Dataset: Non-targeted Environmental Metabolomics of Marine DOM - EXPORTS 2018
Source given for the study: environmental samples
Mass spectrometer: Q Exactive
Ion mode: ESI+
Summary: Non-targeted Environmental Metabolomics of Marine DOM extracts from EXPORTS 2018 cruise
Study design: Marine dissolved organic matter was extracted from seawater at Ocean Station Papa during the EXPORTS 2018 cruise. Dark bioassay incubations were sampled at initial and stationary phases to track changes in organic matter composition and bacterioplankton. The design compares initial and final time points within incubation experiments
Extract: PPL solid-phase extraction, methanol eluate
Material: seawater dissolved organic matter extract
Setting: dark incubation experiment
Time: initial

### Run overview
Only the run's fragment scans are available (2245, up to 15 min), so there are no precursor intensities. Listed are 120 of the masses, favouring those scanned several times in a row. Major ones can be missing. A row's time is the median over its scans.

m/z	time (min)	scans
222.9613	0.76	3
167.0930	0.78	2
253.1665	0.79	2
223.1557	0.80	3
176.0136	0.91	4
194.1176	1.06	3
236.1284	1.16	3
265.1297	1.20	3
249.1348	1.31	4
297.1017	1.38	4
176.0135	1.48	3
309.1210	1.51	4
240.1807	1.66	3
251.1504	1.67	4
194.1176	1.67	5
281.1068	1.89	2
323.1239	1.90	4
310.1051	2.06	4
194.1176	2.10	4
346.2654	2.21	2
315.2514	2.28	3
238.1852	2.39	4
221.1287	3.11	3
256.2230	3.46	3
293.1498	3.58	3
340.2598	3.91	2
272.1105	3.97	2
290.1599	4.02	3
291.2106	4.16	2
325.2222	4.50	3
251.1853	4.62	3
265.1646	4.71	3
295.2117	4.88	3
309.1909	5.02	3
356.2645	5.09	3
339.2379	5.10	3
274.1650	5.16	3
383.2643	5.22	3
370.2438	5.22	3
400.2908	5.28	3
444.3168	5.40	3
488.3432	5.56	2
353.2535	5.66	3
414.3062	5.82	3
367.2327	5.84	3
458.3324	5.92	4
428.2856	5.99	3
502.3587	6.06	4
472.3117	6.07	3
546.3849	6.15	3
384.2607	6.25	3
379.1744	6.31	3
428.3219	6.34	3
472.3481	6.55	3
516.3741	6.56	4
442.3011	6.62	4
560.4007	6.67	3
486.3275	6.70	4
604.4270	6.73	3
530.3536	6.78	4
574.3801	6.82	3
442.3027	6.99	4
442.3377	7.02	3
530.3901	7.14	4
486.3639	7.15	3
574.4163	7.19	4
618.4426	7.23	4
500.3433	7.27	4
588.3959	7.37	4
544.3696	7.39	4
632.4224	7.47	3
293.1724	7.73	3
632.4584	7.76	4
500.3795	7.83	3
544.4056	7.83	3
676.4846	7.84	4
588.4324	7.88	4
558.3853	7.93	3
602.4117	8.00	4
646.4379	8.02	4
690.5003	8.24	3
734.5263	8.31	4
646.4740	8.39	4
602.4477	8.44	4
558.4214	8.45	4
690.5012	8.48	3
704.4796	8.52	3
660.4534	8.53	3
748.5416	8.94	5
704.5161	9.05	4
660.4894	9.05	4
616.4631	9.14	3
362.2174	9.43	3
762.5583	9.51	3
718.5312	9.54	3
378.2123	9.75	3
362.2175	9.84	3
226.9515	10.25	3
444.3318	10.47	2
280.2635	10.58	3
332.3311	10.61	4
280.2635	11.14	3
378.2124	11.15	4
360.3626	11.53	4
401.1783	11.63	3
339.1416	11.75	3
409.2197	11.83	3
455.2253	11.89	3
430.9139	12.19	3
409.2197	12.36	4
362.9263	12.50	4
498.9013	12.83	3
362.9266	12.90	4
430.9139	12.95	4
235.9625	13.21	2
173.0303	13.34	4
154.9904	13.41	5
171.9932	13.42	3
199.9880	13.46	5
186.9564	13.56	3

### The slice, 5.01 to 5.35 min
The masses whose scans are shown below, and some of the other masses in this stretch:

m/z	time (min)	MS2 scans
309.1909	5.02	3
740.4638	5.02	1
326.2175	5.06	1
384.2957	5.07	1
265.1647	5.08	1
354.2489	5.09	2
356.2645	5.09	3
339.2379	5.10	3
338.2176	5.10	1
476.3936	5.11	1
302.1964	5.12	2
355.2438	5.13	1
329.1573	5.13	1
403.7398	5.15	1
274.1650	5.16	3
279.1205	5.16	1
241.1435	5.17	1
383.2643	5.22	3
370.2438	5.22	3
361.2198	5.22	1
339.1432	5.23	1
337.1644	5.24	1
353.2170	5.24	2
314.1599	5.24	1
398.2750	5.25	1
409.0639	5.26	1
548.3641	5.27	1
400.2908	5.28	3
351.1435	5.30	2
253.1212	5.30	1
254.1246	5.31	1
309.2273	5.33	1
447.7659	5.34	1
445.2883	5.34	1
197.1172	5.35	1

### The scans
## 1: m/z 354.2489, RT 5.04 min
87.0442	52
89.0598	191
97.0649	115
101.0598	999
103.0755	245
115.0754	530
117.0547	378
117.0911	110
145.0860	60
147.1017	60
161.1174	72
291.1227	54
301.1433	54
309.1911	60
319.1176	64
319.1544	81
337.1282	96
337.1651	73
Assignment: Ion C16H36NO7+, likely [M+NH4]+ of C16H32O7; structure open.
Peak assignments:
  m/z 87.0442 C4H7O2+
  m/z 89.0598 C4H9O2+
  m/z 97.0649 C6H9O+
  m/z 101.0598 C5H9O2+
  m/z 103.0755 C5H11O2+
  m/z 115.0754 C6H11O2+
  m/z 117.0547 C5H9O3+
  m/z 117.0911 C6H13O2+
  m/z 145.0860 C7H13O3+
  m/z 147.1017 C7H15O3+
  m/z 161.1174 C8H17O3+
  m/z 309.1911 C14H29O7+

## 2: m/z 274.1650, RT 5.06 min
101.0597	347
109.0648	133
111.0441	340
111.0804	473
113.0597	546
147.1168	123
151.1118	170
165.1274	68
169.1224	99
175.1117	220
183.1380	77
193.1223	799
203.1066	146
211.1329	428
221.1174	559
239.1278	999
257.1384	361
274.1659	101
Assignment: Ion formula C13H24NO5+; adduct and structure open.
Peak assignments:
  m/z 101.0597 C5H9O2+
  m/z 109.0648 C7H9O+
  m/z 111.0441 C6H7O2+
  m/z 111.0804 C7H11O+
  m/z 113.0597 C6H9O2+
  m/z 147.1168 C11H15+
  m/z 151.1118 C10H15O+
  m/z 165.1274 C11H17O+
  m/z 169.1224 C10H17O2+
  m/z 175.1117 C12H15O+
  m/z 183.1380 C11H19O2+
  m/z 193.1223 C12H17O2+
  m/z 203.1066 C13H15O2+
  m/z 211.1329 C12H19O3+
  m/z 221.1174 C13H17O3+
  m/z 239.1278 C13H19O4+
  m/z 257.1384 C13H21O5+
  m/z 274.1659 precursor

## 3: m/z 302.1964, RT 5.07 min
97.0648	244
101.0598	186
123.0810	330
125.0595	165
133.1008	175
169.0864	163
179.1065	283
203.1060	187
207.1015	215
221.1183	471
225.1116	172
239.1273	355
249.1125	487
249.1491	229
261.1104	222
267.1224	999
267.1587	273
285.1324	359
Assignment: Ion C15H28NO5+, likely [M+NH4]+ of C15H24O5; structure open. A better scan would help confirm this.
Peak assignments:
  m/z 97.0648 C6H9O+
  m/z 101.0598 C5H9O2+
  m/z 123.0810 C8H11O+
  m/z 125.0595 C7H9O2+
  m/z 133.1008 C10H13+
  m/z 169.0864 C9H13O3+
  m/z 203.1060 C13H15O2+
  m/z 207.1015 C12H15O3+
  m/z 221.1183 C13H17O3+
  m/z 225.1116 C12H17O4+
  m/z 239.1273 C13H19O4+
  m/z 249.1491 C15H21O3+
  m/z 267.1587 C15H23O4+

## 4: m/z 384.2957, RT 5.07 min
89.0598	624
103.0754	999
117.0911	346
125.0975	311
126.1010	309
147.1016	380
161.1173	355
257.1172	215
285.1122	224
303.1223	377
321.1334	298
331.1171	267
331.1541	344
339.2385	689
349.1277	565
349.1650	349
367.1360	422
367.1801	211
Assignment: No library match. No formula scored well. Mass differences fit C2H7N to 339.2385. Fragments with one fitting formula: 161.1173 C8H17O3+, 147.1016 C7H15O3+, 117.0911 C6H13O2+, 103.0754 C5H11O2+, 89.0598 C4H9O2+.

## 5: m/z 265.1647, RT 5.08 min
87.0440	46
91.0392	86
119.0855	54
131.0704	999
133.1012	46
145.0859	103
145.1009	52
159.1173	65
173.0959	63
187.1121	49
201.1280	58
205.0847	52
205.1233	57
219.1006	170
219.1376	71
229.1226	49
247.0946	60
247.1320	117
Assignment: Ion C12H25O6+, likely [M+H]+ of C12H24O6; structure open.
Peak assignments:
  m/z 87.0440 C4H7O2+
  m/z 91.0392 C3H7O3+
  m/z 119.0855 C9H11+
  m/z 131.0704 C6H11O3+
  m/z 133.1012 C10H13+
  m/z 145.0859 C7H13O3+
  m/z 145.1009 C11H13+

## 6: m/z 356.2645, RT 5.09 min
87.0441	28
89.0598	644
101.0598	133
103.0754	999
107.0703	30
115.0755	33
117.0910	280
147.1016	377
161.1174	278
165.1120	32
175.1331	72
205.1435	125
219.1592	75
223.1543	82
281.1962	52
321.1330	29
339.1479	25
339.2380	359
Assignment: Ion C16H38NO7+, likely [M+NH4]+ of C16H34O7; structure open. Likely class: Organooxygen compounds.
Structure candidates for C16H34O7 [M+NH4]+, most likely first:
  OCCCOCCCOCCCOCCCOCCOCCO (in silico) (0.07)
  CC(O)COC(C)COC(C)COC(C)COCCOCCO (0.04)
  none of these (0.89)
Peak assignments:
  m/z 89.0598 C4H9O2+
  m/z 101.0598 C5H9O2+
  m/z 103.0754 C5H11O2+
  m/z 117.0910 C6H13O2+
  m/z 147.1016 C7H15O3+
  m/z 161.1174 C8H17O3+
  m/z 175.1331 C9H19O3+
  m/z 223.1543 C10H23O5+
  m/z 281.1962 C13H29O6+
  m/z 339.2380 C16H35O7+

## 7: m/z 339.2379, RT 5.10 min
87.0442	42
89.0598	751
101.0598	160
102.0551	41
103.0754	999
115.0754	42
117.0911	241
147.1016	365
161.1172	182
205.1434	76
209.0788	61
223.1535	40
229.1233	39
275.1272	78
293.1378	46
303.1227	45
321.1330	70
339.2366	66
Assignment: Comes out with scan 6, and the two masses fit one molecule, C16H34O7, as [M+NH4]+ there and [M+H]+ here. The ion is then C16H35O7+.
Peak assignments:
  m/z 87.0442 C4H7O2+
  m/z 89.0598 C4H9O2+
  m/z 101.0598 C5H9O2+
  m/z 103.0754 C5H11O2+
  m/z 115.0754 C6H11O2+
  m/z 117.0911 C6H13O2+
  m/z 147.1016 C7H15O3+
  m/z 161.1172 C8H17O3+
  m/z 205.1434 C10H21O4+
  m/z 339.2366 precursor

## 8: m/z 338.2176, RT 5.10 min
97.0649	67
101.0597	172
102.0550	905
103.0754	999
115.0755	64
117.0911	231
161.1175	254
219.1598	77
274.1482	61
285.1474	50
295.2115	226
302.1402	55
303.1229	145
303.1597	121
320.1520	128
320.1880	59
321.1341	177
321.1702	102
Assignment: Tentative composition C15H32NO7+.
Peak assignments:
  m/z 97.0649 C6H9O+
  m/z 101.0597 C5H9O2+
  m/z 102.0550 C4H8NO2+
  m/z 103.0754 C5H11O2+
  m/z 115.0755 C6H11O2+
  m/z 117.0911 C6H13O2+
  m/z 161.1175 C8H17O3+
  m/z 219.1598 C11H23O4+
  m/z 295.2115 C14H31O6+

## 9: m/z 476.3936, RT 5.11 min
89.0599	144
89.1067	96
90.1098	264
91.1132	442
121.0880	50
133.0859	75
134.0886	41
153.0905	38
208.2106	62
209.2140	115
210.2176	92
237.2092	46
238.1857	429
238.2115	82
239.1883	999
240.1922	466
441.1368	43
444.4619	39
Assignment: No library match. No formula scored well. Fragments with one fitting formula: 133.0859 C6H13O3+, 89.0599 C4H9O2+.

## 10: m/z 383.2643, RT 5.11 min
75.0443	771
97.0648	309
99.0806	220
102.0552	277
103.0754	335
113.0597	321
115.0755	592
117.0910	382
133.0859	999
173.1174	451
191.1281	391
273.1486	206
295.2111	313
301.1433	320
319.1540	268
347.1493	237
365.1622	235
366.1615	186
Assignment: Ion C18H39O8+, likely [M+H]+ of C18H38O8; structure open.
Peak assignments:
  m/z 75.0443 C3H7O2+
  m/z 97.0648 C6H9O+
  m/z 99.0806 C6H11O+
  m/z 103.0754 C5H11O2+
  m/z 113.0597 C6H9O2+
  m/z 115.0755 C6H11O2+
  m/z 117.0910 C6H13O2+
  m/z 133.0859 C6H13O3+
  m/z 173.1174 C9H17O3+
  m/z 191.1281 C9H19O4+
  m/z 295.2111 C14H31O6+

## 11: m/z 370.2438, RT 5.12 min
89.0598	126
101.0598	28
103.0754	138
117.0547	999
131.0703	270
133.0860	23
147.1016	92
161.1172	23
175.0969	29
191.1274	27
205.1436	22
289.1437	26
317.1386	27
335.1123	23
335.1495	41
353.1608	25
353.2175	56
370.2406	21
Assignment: Ion C16H36NO8+, likely [M+NH4]+ of C16H32O8; structure open. Likely class: Carboxylic acids and derivatives.
Peak assignments:
  m/z 89.0598 C4H9O2+
  m/z 103.0754 C5H11O2+
  m/z 117.0547 C5H9O3+
  m/z 131.0703 C6H11O3+
  m/z 147.1016 C7H15O3+
  m/z 353.2175 C16H33O8+
  m/z 370.2406 precursor

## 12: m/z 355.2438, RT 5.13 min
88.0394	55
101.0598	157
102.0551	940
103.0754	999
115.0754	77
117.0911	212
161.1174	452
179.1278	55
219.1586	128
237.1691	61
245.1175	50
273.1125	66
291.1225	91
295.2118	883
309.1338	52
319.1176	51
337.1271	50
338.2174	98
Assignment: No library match. Tentative formulas, best first: C15H35N2O7+ 0.32. Fragments with one fitting formula: 161.1174 C8H17O3+, 117.0911 C6H13O2+, 115.0754 C6H11O2+, 103.0754 C5H11O2+, 102.0551 C4H8NO2+, 101.0598 C5H9O2+, 88.0394 C3H6NO2+.

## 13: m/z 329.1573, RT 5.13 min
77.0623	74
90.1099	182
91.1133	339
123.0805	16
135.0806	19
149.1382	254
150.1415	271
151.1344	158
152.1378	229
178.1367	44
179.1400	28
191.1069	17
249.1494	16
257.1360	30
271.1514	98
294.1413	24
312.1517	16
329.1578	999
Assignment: Tentative composition C14H26NaO7+. Another ion of the same compound would help confirm this.

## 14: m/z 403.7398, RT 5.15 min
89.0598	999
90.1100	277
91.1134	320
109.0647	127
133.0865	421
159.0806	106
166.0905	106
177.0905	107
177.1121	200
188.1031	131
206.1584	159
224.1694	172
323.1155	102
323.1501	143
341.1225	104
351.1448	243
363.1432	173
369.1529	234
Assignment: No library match. No formula scored well. Fragments with one fitting formula: 133.0865 C6H13O3+, 109.0647 C7H9O+, 89.0598 C4H9O2+.

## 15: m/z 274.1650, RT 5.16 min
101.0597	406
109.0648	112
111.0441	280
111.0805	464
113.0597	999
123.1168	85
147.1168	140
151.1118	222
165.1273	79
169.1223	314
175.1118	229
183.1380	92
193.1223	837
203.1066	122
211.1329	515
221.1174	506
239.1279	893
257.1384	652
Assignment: Ion C13H24NO5+, likely [M+NH4]+ of C13H20O5; structure open.
Structure candidates for C13H20O5 [M+NH4]+, most likely first:
  CC1CC(C)(C2OC(=O)C(C)C(O)C2C)OC1=O (0.37)
  CC(=O)C1(C)CC2(O)CC(C)(C(C)=O)OC2(C)O1 (0.08)
  none of these (0.55)
Peak assignments:
  m/z 101.0597 C5H9O2+
  m/z 109.0648 C7H9O+
  m/z 111.0441 C6H7O2+
  m/z 111.0805 C7H11O+
  m/z 113.0597 C6H9O2+
  m/z 123.1168 C9H15+
  m/z 147.1168 C11H15+
  m/z 151.1118 C10H15O+
  m/z 165.1273 C11H17O+
  m/z 169.1223 C10H17O2+
  m/z 175.1118 C12H15O+
  m/z 183.1380 C11H19O2+
  m/z 193.1223 C12H17O2+
  m/z 203.1066 C13H15O2+
  m/z 211.1329 C12H19O3+
  m/z 221.1174 C13H17O3+
  m/z 239.1279 C13H19O4+
  m/z 257.1384 C13H21O5+

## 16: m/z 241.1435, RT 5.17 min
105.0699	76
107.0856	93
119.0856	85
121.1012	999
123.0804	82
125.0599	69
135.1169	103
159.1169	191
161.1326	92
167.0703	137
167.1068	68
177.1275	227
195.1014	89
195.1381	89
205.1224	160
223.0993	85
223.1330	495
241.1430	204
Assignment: Ion C13H21O4+, likely [M+H]+ of C13H20O4; structure open.
Peak assignments:
  m/z 105.0699 C8H9+
  m/z 107.0856 C8H11+
  m/z 119.0856 C9H11+
  m/z 121.1012 C9H13+
  m/z 123.0804 C8H11O+
  m/z 125.0599 C7H9O2+
  m/z 135.1169 C10H15+
  m/z 159.1169 C12H15+
  m/z 161.1326 C12H17+
  m/z 167.0703 C9H11O3+
  m/z 167.1068 C10H15O2+
  m/z 177.1275 C12H17O+
  m/z 195.1014 C11H15O3+
  m/z 195.1381 C12H19O2+
  m/z 205.1224 C13H17O2+
  m/z 223.1330 C13H19O3+
  m/z 241.1430 precursor

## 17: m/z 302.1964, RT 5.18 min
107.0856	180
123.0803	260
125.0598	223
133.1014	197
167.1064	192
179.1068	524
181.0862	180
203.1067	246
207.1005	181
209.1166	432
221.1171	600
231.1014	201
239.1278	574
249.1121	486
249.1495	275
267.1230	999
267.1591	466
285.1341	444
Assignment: Ion formula C15H28NO5+; adduct and structure open.
Peak assignments:
  m/z 107.0856 C8H11+
  m/z 123.0803 C8H11O+
  m/z 125.0598 C7H9O2+
  m/z 133.1014 C10H13+
  m/z 167.1064 C10H15O2+
  m/z 203.1067 C13H15O2+
  m/z 209.1166 C12H17O3+
  m/z 221.1171 C13H17O3+
  m/z 239.1278 C13H19O4+
  m/z 249.1495 C15H21O3+
  m/z 267.1591 C15H23O4+

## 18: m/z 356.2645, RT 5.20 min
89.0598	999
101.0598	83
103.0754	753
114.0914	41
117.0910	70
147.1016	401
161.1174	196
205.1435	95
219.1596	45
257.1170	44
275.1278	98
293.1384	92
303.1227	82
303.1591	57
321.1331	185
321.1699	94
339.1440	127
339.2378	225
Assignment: Ion C16H38NO7+, likely [M+NH4]+ of C16H34O7; structure open. Likely class: Organooxygen compounds.
Peak assignments:
  m/z 89.0598 C4H9O2+
  m/z 101.0598 C5H9O2+
  m/z 103.0754 C5H11O2+
  m/z 117.0910 C6H13O2+
  m/z 147.1016 C7H15O3+
  m/z 161.1174 C8H17O3+
  m/z 339.2378 C16H35O7+

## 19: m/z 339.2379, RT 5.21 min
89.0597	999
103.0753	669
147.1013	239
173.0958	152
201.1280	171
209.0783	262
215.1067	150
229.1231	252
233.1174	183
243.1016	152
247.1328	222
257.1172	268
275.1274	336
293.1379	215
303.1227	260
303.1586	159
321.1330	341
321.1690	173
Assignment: Elutes with scan 6, and together they fit one molecule, C16H34O7, as [M+NH4]+ there and [M+H]+ here. So this ion is probably C16H35O7+.

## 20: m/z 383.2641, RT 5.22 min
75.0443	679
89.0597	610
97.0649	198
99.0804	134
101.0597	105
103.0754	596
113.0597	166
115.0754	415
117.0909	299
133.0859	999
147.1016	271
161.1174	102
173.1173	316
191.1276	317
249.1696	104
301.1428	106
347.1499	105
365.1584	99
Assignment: Ion C18H39O8+, likely [M+H]+ of C18H38O8; structure open. Likely class: Organooxygen compounds.
Peak assignments:
  m/z 75.0443 C3H7O2+
  m/z 89.0597 C4H9O2+
  m/z 97.0649 C6H9O+
  m/z 99.0804 C6H11O+
  m/z 101.0597 C5H9O2+
  m/z 103.0754 C5H11O2+
  m/z 113.0597 C6H9O2+
  m/z 115.0754 C6H11O2+
  m/z 117.0909 C6H13O2+
  m/z 133.0859 C6H13O3+
  m/z 147.1016 C7H15O3+
  m/z 161.1174 C8H17O3+
  m/z 173.1173 C9H17O3+
  m/z 191.1276 C9H19O4+
  m/z 249.1696 C12H25O5+

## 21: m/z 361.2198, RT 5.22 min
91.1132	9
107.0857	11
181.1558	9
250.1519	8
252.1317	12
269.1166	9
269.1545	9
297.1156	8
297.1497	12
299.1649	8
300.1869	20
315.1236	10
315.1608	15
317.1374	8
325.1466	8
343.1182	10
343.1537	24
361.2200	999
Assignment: Ion formula C16H34NaO7+; adduct and structure open. Another ion of the same compound would help confirm this.

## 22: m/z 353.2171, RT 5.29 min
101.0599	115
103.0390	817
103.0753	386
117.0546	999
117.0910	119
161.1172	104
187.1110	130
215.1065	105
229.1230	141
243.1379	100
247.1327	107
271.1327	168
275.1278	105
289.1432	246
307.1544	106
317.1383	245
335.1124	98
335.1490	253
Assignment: Elutes with scan 11, and together they fit one molecule, C16H32O8, as [M+NH4]+ there and [M+H]+ here. The ion is then C16H33O8+.
Peak assignments:
  m/z 101.0599 C5H9O2+
  m/z 103.0390 C4H7O3+
  m/z 103.0753 C5H11O2+
  m/z 117.0546 C5H9O3+
  m/z 117.0910 C6H13O2+
  m/z 161.1172 C8H17O3+
  m/z 187.1110 C13H15O+

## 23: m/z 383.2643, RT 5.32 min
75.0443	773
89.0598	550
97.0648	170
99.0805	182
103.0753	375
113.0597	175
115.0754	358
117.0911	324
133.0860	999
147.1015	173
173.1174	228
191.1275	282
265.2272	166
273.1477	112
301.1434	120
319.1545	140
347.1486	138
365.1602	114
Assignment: Tentative composition C18H39O8+.
Peak assignments:
  m/z 75.0443 C3H7O2+
  m/z 89.0598 C4H9O2+
  m/z 97.0648 C6H9O+
  m/z 99.0805 C6H11O+
  m/z 103.0753 C5H11O2+
  m/z 113.0597 C6H9O2+
  m/z 115.0754 C6H11O2+
  m/z 117.0911 C6H13O2+
  m/z 133.0860 C6H13O3+
  m/z 147.1015 C7H15O3+
  m/z 173.1174 C9H17O3+
  m/z 191.1275 C9H19O4+

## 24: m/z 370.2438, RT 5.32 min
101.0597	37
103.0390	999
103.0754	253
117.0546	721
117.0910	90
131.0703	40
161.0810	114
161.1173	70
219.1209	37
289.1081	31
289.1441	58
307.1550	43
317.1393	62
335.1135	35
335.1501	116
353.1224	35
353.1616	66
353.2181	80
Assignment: Ion C16H36NO8+, likely [M+NH4]+ of C16H32O8; structure open. Likely class: Carboxylic acids and derivatives.
Peak assignments:
  m/z 103.0390 C4H7O3+
  m/z 103.0754 C5H11O2+
  m/z 117.0546 C5H9O3+
  m/z 117.0910 C6H13O2+
  m/z 131.0703 C6H11O3+
  m/z 161.0810 C7H13O4+
  m/z 161.1173 C8H17O3+
  m/z 353.2181 C16H33O8+

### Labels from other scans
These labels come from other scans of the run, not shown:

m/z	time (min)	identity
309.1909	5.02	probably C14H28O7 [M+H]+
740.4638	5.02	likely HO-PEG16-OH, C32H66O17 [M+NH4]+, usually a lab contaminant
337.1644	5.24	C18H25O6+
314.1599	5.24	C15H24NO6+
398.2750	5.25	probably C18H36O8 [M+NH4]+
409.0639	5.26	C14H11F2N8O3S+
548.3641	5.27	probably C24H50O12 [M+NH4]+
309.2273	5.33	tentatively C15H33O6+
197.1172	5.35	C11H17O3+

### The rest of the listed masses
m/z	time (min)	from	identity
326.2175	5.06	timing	probably [M+NH4]+ of the molecule that gives 309.1909 (C14H28O7)
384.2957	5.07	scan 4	unlabelled
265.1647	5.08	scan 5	probably C12H24O6 [M+H]+
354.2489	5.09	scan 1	probably C16H32O7 [M+NH4]+
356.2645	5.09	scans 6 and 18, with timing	probably [M+NH4]+ of the molecule that gives 339.2379 (C16H34O7)
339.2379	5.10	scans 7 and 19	probably C16H34O7 [M+H]+
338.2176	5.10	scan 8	tentatively C15H32NO7+
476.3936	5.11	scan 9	unlabelled
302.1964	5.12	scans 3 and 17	probably C15H24O5 [M+NH4]+
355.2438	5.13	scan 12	unlabelled
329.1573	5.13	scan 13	tentatively C14H26NaO7+
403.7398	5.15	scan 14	unlabelled
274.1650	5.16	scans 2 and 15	probably C13H20O5 [M+NH4]+
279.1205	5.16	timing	probably [M+Na]+ of the molecule that gives 274.1650 (C13H20O5)
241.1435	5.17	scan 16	probably C13H20O4 [M+H]+
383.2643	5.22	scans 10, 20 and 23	probably C18H38O8 [M+H]+
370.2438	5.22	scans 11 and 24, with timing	probably [M+NH4]+ of the molecule that gives 353.2170 (C16H32O8)
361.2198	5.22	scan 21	probably C16H34NaO7+
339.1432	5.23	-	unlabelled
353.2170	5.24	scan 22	probably C16H32O8 [M+H]+
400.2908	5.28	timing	probably [M+NH4]+ of the molecule that gives 383.2643 (C18H38O8)
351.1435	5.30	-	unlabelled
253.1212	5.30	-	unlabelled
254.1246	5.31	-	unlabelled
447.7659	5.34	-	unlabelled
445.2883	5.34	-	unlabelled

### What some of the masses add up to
- At 5.02 min, 2 masses probably come from one molecule, C14H28O7: 309.1909 [M+H]+ and 326.2175 [M+NH4]+.
- At 5.10 min, 2 masses probably come from one molecule, C16H34O7: 339.2379 [M+H]+ and 356.2645 [M+NH4]+.
- At 5.16 min, 2 masses probably come from one molecule, C13H20O5: 274.1650 [M+NH4]+ and 279.1205 [M+Na]+.
- At 5.22 min, 2 masses probably come from one molecule, C18H38O8: 383.2643 [M+H]+ and 400.2908 [M+NH4]+.
- At 5.24 min, 2 masses probably come from one molecule, C16H32O8: 353.2170 [M+H]+ and 370.2438 [M+NH4]+.